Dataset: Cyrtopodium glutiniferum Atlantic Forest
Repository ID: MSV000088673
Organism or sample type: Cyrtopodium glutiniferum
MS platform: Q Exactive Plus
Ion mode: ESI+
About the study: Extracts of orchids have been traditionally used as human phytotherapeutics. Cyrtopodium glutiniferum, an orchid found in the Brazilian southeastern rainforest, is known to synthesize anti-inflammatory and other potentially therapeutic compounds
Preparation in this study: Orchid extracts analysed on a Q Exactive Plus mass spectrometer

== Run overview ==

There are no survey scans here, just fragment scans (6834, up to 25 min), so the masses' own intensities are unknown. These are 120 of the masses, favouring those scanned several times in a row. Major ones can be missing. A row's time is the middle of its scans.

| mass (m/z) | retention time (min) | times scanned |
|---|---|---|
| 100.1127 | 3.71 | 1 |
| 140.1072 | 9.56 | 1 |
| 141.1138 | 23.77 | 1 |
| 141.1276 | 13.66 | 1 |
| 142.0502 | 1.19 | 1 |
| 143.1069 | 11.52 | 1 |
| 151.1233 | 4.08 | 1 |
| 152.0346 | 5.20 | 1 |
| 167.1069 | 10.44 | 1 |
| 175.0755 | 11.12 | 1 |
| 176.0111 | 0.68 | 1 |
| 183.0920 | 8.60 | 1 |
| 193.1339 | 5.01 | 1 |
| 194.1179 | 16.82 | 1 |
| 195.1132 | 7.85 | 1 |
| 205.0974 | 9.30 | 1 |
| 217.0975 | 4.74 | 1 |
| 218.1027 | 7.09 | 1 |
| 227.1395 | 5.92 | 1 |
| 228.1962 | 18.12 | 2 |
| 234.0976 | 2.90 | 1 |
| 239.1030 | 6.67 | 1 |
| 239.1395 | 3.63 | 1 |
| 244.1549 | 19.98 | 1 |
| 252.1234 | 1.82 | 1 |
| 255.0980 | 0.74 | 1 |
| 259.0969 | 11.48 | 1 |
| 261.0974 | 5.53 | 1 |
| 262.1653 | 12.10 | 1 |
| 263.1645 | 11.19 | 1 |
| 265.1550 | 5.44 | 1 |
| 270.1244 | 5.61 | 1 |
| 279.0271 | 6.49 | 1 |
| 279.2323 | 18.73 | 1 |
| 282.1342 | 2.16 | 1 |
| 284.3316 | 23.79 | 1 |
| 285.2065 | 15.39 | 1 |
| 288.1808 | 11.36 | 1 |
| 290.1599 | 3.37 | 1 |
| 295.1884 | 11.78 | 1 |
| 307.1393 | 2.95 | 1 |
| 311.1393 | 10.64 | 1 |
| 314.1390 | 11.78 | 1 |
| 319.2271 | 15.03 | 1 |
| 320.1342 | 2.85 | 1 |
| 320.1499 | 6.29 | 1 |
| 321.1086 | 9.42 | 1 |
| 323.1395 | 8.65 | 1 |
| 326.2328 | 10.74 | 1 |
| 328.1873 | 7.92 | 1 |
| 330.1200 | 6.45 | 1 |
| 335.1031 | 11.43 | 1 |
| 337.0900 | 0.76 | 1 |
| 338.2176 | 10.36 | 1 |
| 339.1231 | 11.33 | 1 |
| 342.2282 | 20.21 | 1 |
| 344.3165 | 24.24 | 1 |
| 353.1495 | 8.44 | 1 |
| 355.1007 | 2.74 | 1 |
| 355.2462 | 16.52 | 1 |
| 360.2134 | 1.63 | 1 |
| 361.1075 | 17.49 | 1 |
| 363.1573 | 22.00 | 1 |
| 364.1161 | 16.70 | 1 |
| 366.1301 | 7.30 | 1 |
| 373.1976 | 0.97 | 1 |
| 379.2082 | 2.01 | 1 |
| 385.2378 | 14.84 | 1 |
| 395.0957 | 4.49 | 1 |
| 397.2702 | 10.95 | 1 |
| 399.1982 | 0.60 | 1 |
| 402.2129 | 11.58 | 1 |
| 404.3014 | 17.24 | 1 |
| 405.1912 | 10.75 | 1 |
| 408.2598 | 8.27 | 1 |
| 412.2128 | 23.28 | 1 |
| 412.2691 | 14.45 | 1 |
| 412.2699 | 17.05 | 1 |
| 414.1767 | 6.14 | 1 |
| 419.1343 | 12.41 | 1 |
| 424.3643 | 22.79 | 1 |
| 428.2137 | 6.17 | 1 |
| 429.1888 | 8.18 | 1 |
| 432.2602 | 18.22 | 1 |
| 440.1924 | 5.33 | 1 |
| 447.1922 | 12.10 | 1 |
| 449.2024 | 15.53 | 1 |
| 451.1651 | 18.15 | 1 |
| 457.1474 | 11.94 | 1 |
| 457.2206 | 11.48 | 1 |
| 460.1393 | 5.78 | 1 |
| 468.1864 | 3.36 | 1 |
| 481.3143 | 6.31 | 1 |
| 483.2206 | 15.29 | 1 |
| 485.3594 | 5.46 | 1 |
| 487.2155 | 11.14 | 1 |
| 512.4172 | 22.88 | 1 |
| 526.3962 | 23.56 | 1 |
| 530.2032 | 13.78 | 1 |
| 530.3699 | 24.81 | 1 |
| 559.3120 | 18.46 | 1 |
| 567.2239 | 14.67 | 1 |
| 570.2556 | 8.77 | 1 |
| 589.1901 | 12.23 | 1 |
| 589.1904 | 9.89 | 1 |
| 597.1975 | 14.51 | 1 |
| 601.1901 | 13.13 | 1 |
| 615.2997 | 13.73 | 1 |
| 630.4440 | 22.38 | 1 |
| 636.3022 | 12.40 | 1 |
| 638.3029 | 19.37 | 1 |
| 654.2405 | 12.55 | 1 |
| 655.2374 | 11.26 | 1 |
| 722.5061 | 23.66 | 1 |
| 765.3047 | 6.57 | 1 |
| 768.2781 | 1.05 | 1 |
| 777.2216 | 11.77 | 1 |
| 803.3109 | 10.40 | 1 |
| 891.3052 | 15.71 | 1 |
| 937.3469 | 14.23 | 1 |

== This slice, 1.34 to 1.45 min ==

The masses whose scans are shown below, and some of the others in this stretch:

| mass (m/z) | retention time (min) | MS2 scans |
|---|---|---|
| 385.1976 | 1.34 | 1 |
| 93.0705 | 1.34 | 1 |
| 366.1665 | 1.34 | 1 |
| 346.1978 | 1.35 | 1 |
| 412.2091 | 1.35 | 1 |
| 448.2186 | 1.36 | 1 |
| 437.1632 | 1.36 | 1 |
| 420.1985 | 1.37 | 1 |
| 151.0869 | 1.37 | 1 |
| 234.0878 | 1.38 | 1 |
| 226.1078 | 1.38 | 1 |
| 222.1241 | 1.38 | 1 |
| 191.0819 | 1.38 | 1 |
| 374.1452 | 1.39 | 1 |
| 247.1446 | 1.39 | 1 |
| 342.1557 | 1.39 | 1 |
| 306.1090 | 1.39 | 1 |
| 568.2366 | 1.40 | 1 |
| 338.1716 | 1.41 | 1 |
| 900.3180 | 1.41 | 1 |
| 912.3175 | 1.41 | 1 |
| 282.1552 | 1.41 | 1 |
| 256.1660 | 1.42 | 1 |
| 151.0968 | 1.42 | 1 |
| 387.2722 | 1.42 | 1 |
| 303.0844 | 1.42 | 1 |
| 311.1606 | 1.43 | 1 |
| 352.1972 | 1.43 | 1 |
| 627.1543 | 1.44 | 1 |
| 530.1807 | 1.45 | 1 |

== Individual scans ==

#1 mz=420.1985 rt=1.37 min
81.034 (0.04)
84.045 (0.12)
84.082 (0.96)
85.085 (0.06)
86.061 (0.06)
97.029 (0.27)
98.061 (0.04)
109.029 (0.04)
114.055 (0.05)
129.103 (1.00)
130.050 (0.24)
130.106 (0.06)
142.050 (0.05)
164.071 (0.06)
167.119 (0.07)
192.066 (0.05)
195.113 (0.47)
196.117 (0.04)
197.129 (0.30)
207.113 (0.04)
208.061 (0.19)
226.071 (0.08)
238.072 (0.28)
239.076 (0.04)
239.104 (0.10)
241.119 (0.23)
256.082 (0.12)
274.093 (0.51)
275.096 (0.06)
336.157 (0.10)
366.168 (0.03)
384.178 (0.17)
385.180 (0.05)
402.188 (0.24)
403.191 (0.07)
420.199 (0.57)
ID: Ion formula probably C17H30N3O9+. Confidence 0.79. Likely class: Carboxylic acids and derivatives.
Peak assignments: 81.034 = C5H5O+; 84.045 = C4H6NO+; 84.082 = C5H10N+; 86.061 = C4H8NO+; 97.029 = C5H5O2+; 109.029 = C6H5O2+; 114.055 = C5H8NO2+; 129.103 = C6H13N2O+; 130.050 = C5H8NO3+; 142.050 = C6H8NO3+; 164.071 = C9H10NO2+; 167.119 = C9H15N2O+; 192.066 = C10H10NO3+; 195.113 = C10H15N2O2+; 197.129 = C10H17N2O2+; 208.061 = C10H10NO4+; 226.071 = C10H12NO5+; 239.104 = C11H15N2O4+; 241.119 = C11H17N2O4+; 256.082 = C11H14NO6+; 274.093 = C11H16NO7+; 336.157 = C16H22N3O5+; 384.178 = C17H26N3O7+; 402.188 = C17H28N3O8+; 420.199 = C17H30N3O9+ precursor

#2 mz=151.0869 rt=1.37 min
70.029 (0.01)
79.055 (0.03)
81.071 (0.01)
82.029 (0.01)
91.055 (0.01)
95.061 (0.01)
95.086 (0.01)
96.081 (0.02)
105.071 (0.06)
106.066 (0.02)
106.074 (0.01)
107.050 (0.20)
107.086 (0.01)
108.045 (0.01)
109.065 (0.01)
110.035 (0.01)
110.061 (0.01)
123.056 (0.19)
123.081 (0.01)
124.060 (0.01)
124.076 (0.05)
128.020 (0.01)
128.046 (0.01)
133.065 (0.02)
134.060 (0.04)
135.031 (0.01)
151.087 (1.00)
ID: Ion formula C8H11N2O+; adduct and structure open. Confidence 0.98.
Peak assignments: 79.055 = C6H7+; 81.071 = C6H9+; 82.029 = C4H4NO+; 91.055 = C7H7+; 96.081 = C6H10N+; 106.066 = C7H8N+; 107.050 = C7H7O+; 108.045 = C6H6NO+; 109.065 = C7H9O+; 110.061 = C6H8NO+; 123.056 = C6H7N2O+; 124.076 = C7H10NO+; 134.060 = C8H8NO+; 151.087 = C8H11N2O+ precursor

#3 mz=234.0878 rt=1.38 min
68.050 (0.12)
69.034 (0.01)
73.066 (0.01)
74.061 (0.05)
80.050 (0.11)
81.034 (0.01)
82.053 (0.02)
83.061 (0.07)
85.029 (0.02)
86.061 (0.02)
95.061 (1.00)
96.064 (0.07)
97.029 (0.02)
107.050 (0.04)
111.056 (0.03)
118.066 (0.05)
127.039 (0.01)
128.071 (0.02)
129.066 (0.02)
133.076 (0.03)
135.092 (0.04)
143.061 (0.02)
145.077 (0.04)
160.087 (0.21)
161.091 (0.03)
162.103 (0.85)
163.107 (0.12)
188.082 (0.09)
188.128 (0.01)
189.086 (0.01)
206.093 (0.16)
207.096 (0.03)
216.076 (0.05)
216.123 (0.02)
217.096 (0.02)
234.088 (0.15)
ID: Likely formula C11H11N3O3 ([M+H]+, ion C11H12N3O3+). Confidence 0.91.
Structure candidates for C11H11N3O3 [M+H]+, most likely first: O=Cc1cccn1C(Cc1cnc[nH]1)C(=O)O (in silico): 0.13; other: 0.87
Peak assignments: 68.050 = C4H6N+; 74.061 = C3H8NO+; 80.050 = C5H6N+; 83.061 = C4H7N2+; 95.061 = C5H7N2+; 118.066 = C8H8N+; 145.077 = C9H9N2+; 160.087 = C9H10N3+; 162.103 = C9H12N3+; 188.082 = C10H10N3O+; 206.093 = C10H12N3O2+; 234.088 = C11H12N3O3+ precursor

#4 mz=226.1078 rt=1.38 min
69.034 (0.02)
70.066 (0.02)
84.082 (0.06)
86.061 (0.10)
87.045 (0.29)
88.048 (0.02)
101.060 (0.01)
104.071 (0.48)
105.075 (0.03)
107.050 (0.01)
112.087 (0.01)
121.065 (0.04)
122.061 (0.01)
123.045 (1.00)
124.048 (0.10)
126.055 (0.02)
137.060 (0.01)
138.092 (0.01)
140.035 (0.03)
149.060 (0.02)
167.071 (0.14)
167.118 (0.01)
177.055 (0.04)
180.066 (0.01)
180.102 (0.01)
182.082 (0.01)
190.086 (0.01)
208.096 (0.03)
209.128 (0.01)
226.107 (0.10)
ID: Likely formula C11H15NO4 ([M+H]+, ion C11H16NO4+). Confidence 0.89.
Peak assignments: 84.082 = C5H10N+; 86.061 = C4H8NO+; 87.045 = C4H7O2+; 104.071 = C4H10NO2+; 123.045 = C7H7O2+; 167.071 = C9H11O3+; 226.107 = C11H16NO4+ precursor

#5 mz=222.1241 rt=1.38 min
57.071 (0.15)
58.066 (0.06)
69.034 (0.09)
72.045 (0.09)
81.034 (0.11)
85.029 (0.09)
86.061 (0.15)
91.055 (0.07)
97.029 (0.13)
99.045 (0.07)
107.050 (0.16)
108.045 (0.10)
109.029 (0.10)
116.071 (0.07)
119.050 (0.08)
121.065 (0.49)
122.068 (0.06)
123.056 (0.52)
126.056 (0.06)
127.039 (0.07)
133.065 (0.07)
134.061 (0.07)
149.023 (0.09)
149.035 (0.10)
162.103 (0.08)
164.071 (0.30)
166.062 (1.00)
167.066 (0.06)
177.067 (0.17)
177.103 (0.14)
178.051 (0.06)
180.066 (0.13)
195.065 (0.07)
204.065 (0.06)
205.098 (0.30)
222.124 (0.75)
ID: Ion formula probably C11H16N3O2+. Confidence 0.87.
Peak assignments: 57.071 = C4H9+; 58.066 = C3H8N+; 69.034 = C4H5O+; 72.045 = C3H6NO+; 81.034 = C5H5O+; 85.029 = C4H5O2+; 86.061 = C4H8NO+; 91.055 = C7H7+; 97.029 = C5H5O2+; 99.045 = C5H7O2+; 107.050 = C7H7O+; 108.045 = C6H6NO+; 109.029 = C6H5O2+; 116.071 = C5H10NO2+; 119.050 = C8H7O+; 121.065 = C8H9O+; 123.056 = C6H7N2O+; 126.056 = C6H8NO2+; 133.065 = C9H9O+; 134.061 = C8H8NO+; 149.035 = C7H5N2O2+; 162.103 = C9H12N3+; 164.071 = C9H10NO2+; 166.062 = C7H8N3O2+; 177.067 = C9H9N2O2+; 177.103 = C10H13N2O+; 205.098 = C11H13N2O2+; 222.124 = C11H16N3O2+ precursor

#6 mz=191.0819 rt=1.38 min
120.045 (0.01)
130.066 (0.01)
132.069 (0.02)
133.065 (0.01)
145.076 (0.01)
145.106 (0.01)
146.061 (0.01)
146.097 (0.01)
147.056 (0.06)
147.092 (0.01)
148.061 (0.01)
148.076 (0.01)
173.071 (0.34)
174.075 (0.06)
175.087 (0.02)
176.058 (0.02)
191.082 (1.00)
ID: Likely formula C10H10N2O2 ([M+H]+, ion C10H11N2O2+). Confidence 0.93.
Structure candidates for C10H10N2O2 [M+H]+, most likely first: 2-[(1S)-1-hydroxyethyl]-1H-quinazolin-4-one, CC(O)c1nc(O)c2ccccc2n1: 0.20; other: 0.80
Peak assignments: 147.056 = C8H7N2O+; 173.071 = C10H9N2O+; 191.082 = C10H11N2O2+ precursor

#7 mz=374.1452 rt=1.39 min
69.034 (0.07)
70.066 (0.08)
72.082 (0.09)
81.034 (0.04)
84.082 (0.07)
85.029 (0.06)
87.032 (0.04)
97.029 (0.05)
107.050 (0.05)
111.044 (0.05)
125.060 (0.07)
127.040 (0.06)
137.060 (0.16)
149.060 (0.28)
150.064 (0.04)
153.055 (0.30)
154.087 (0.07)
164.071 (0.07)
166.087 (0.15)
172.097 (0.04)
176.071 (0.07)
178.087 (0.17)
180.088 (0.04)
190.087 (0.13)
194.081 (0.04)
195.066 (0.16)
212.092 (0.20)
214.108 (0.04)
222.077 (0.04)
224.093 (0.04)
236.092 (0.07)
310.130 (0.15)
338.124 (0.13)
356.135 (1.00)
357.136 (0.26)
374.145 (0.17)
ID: Likely formula C16H23NO9 ([M+H]+, ion C16H24NO9+). Confidence 0.97.
Peak assignments: 69.034 = C4H5O+; 70.066 = C4H8N+; 72.082 = C4H10N+; 84.082 = C5H10N+; 85.029 = C4H5O2+; 97.029 = C5H5O2+; 107.050 = C7H7O+; 111.044 = C6H7O2+; 125.060 = C7H9O2+; 127.040 = C6H7O3+; 137.060 = C8H9O2+; 149.060 = C9H9O2+; 153.055 = C8H9O3+; 154.087 = C8H12NO2+; 164.071 = C9H10NO2+; 166.087 = C9H12NO2+; 176.071 = C10H10NO2+; 178.087 = C10H12NO2+; 190.087 = C11H12NO2+; 195.066 = C10H11O4+; 212.092 = C10H14NO4+; 222.077 = C11H12NO4+; 224.093 = C11H14NO4+; 236.092 = C12H14NO4+; 310.130 = C15H20NO6+; 338.124 = C16H20NO7+; 356.135 = C16H22NO8+; 374.145 = C16H24NO9+ precursor

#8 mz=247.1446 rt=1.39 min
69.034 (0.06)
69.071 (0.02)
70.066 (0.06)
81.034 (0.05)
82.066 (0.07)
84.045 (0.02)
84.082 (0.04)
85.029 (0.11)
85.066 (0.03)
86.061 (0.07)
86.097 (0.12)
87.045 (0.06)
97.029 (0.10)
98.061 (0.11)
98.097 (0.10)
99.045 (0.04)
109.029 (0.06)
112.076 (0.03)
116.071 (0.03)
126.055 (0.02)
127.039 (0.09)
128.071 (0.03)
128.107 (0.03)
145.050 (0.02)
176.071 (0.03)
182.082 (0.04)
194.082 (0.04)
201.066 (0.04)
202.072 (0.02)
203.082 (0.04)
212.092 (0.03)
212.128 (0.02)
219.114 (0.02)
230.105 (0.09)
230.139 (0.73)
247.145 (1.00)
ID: Ion formula C14H19N2O2+; adduct and structure open. This scan alone may not settle the call.

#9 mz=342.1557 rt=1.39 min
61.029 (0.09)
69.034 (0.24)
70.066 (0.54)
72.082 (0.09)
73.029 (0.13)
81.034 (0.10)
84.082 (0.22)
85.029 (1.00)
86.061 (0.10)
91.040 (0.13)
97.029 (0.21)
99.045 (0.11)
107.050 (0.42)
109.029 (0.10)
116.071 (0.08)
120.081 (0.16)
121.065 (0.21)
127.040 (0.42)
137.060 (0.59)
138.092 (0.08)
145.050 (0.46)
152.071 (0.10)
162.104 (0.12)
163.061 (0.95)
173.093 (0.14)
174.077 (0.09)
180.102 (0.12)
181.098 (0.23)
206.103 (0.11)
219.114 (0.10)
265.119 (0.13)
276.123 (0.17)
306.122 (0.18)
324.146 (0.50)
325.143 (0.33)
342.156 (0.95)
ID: Ion formula C16H24NO7+; adduct and structure open. Confidence 0.99.
Peak assignments: 61.029 = C2H5O2+; 69.034 = C4H5O+; 70.066 = C4H8N+; 72.082 = C4H10N+; 73.029 = C3H5O2+; 81.034 = C5H5O+; 84.082 = C5H10N+; 85.029 = C4H5O2+; 86.061 = C4H8NO+; 91.040 = C3H7O3+; 97.029 = C5H5O2+; 99.045 = C5H7O2+; 107.050 = C7H7O+; 109.029 = C6H5O2+; 116.071 = C5H10NO2+; 120.081 = C8H10N+; 121.065 = C8H9O+; 127.040 = C6H7O3+; 137.060 = C8H9O2+; 138.092 = C8H12NO+; 145.050 = C6H9O4+; 152.071 = C8H10NO2+; 163.061 = C6H11O5+; 174.077 = C7H12NO4+; 206.103 = C8H16NO5+; 324.146 = C16H22NO6+; 342.156 = C16H24NO7+ precursor

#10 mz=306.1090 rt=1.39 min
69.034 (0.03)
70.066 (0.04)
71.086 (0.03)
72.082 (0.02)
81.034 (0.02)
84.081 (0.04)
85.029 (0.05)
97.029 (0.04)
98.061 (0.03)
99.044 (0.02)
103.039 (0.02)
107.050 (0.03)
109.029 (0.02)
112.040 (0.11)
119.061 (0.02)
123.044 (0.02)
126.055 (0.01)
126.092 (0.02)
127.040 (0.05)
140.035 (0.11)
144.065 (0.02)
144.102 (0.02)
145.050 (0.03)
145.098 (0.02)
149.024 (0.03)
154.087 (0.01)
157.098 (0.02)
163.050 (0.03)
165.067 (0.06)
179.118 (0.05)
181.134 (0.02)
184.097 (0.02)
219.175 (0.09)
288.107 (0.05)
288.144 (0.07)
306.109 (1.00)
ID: Small ions: 157.098 C7H13N2O2+, 154.087 C8H12NO2+, 140.035 C6H6NO3+, 127.040 C6H7O3+, 126.092 C7H12NO+, 126.055 C6H8NO2+, 123.044 C7H7O2+, 119.061 C7H7N2+, 112.040 C5H6NO2+, 109.029 C6H5O2+, 107.050 C7H7O+, 103.039 C4H7O3+, 99.044 C5H7O2+, 98.061 C5H8NO+, 97.029 C5H5O2+, 85.029 C4H5O2+, 84.081 C5H10N+, 81.034 C5H5O+, 71.086 C5H11+, 70.066 C4H8N+, 69.034 C4H5O+.

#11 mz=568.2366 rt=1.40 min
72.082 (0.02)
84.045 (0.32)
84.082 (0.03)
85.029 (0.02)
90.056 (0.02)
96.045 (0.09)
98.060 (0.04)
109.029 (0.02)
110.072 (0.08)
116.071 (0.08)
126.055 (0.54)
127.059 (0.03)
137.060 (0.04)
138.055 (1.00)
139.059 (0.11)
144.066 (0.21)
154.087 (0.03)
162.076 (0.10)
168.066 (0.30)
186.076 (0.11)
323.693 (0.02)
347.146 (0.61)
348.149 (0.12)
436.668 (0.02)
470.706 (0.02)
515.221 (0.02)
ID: Likely formula C22H37N3O14 ([M+H]+, ion C22H38N3O14+). Confidence 0.97. Likely class: Organooxygen compounds.
Structure candidates for C22H37N3O14 [M+H]+, most likely first: (NAG)(NAM)-A, CC(=O)NC1C(OC2C(CO)OC(O)C(NC(C)=O)C2OC(C)C(=O)NC(C)C(=O)O)OC(CO)C(O)C1O: 0.11; CC(=O)NC1C(O)OC(CO)C(OC2OC(CO)C(O)C(OC(C)C(=O)NC(C)C(=O)O)C2NC(C)=O)C1O (in silico): 0.05; other: 0.84
Peak assignments: 84.045 = C4H6NO+; 96.045 = C5H6NO+; 98.060 = C5H8NO+; 110.072 = C5H8N3+; 116.071 = C5H10NO2+; 126.055 = C6H8NO2+; 137.060 = C8H9O2+; 138.055 = C7H8NO2+; 144.066 = C6H10NO3+; 162.076 = C6H12NO4+; 168.066 = C8H10NO3+; 186.076 = C8H12NO4+; 347.146 = C14H23N2O8+

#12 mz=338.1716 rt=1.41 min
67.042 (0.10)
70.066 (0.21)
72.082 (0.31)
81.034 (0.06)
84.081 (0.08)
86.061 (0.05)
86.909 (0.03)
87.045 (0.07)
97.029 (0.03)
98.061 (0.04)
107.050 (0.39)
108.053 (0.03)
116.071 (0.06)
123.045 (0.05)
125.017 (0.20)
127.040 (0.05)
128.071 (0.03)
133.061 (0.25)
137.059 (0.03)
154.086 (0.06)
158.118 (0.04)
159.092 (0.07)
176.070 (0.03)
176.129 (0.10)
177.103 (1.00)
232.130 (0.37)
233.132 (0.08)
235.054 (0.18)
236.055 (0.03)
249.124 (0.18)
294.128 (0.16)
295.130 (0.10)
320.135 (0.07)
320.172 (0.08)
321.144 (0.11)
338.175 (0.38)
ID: Likely formula C16H23N3O5 ([M+H]+, ion C16H24N3O5+). Confidence 0.76.
Peak assignments: 70.066 = C4H8N+; 72.082 = C4H10N+; 81.034 = C5H5O+; 84.081 = C5H10N+; 86.061 = C4H8NO+; 87.045 = C4H7O2+; 107.050 = C7H7O+; 116.071 = C5H10NO2+; 123.045 = C7H7O2+; 127.040 = C6H7O3+; 133.061 = C4H9N2O3+; 154.086 = C8H12NO2+; 159.092 = C10H11N2+; 176.129 = C8H18NO3+; 177.103 = C10H13N2O+; 232.130 = C9H18N3O4+; 249.124 = C13H17N2O3+; 295.130 = C14H19N2O5+; 338.175 = C16H24N3O5+ precursor

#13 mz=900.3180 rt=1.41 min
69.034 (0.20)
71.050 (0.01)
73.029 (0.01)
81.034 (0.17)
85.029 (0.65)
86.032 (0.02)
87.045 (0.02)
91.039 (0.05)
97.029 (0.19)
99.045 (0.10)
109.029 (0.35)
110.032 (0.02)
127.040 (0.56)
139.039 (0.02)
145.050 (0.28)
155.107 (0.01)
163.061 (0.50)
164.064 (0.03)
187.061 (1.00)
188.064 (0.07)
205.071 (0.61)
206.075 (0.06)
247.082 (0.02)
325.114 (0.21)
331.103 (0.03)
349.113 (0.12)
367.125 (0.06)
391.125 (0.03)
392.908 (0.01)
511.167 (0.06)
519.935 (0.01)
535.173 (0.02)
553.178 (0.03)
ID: Small ions: 145.050 C6H9O4+, 127.040 C6H7O3+, 109.029 C6H5O2+, 99.045 C5H7O2+, 97.029 C5H5O2+, 91.039 C3H7O3+, 85.029 C4H5O2+, 81.034 C5H5O+, 69.034 C4H5O+.

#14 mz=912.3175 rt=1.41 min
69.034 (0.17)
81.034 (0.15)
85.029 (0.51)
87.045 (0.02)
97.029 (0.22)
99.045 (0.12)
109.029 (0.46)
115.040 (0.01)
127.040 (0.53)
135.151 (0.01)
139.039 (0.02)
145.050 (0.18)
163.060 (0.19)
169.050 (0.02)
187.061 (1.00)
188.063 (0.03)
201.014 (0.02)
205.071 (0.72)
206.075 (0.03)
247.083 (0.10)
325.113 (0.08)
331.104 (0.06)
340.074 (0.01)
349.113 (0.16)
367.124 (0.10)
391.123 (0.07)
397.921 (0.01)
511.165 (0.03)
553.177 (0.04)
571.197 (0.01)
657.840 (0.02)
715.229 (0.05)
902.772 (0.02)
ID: Small ions: 145.050 C6H9O4+, 127.040 C6H7O3+, 109.029 C6H5O2+, 99.045 C5H7O2+, 97.029 C5H5O2+, 85.029 C4H5O2+, 81.034 C5H5O+, 69.034 C4H5O+.

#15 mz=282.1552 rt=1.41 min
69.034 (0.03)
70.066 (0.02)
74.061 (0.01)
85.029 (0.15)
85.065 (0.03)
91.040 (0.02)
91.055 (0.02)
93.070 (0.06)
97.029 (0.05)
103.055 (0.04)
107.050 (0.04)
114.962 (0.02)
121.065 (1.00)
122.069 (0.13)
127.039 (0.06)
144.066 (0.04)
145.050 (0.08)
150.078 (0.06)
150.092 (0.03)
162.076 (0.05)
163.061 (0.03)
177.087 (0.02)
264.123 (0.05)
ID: Likely formula C11H20O7 ([M+NH4]+, ion C11H24NO7+). Confidence 0.86.
Structure candidates for C11H20O7 [M+NH4]+, most likely first: CC(C)CC(=O)OC1OC(CO)C(O)C(O)C1O: 0.06; CC(=CCOC1OC(CO)C(O)C(O)C1O)CO: 0.06; other: 0.88
Peak assignments: 85.029 = C4H5O2+; 93.070 = C7H9+; 97.029 = C5H5O2+; 121.065 = C8H9O+; 127.039 = C6H7O3+; 145.050 = C6H9O4+; 162.076 = C6H12NO4+

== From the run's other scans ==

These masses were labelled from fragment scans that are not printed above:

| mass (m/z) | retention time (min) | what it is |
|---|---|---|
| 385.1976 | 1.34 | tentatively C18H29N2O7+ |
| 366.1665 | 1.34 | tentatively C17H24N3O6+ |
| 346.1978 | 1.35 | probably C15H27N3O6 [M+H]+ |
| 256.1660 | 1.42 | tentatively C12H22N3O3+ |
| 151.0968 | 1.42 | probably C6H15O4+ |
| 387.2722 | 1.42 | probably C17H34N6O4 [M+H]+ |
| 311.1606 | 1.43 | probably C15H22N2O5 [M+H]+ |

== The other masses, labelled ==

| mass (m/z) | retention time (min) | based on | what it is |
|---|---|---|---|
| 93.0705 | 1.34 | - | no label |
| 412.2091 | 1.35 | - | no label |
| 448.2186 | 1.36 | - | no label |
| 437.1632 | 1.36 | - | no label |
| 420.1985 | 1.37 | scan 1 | tentatively C17H30N3O9+ |
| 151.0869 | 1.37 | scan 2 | C8H11N2O+ |
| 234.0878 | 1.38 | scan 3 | probably C11H11N3O3 [M+H]+ |
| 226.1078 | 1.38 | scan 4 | probably C11H15NO4 [M+H]+ |
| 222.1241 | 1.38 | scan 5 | tentatively C11H16N3O2+ |
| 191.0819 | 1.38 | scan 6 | probably C10H10N2O2 [M+H]+ |
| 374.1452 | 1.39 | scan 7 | probably C16H23NO9 [M+H]+ |
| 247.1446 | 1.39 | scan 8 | probably C14H19N2O2+ |
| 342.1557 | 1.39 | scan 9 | C16H24NO7+ |
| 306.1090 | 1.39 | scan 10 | no label |
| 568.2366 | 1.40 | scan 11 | probably C22H37N3O14 [M+H]+ |
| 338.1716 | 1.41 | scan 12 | probably C16H23N3O5 [M+H]+ |
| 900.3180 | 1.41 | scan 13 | no label |
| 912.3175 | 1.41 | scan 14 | no label |
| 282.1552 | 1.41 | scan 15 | probably C11H20O7 [M+NH4]+ |
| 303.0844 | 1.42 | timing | probably [M+K]+ of the molecule that gives 282.1552 (C11H20O7) |
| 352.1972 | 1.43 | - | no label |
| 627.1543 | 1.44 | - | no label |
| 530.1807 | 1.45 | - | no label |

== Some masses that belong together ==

- At 1.41 min, 2 masses probably come from one molecule, C11H20O7: 282.1552 [M+NH4]+ and 303.0844 [M+K]+.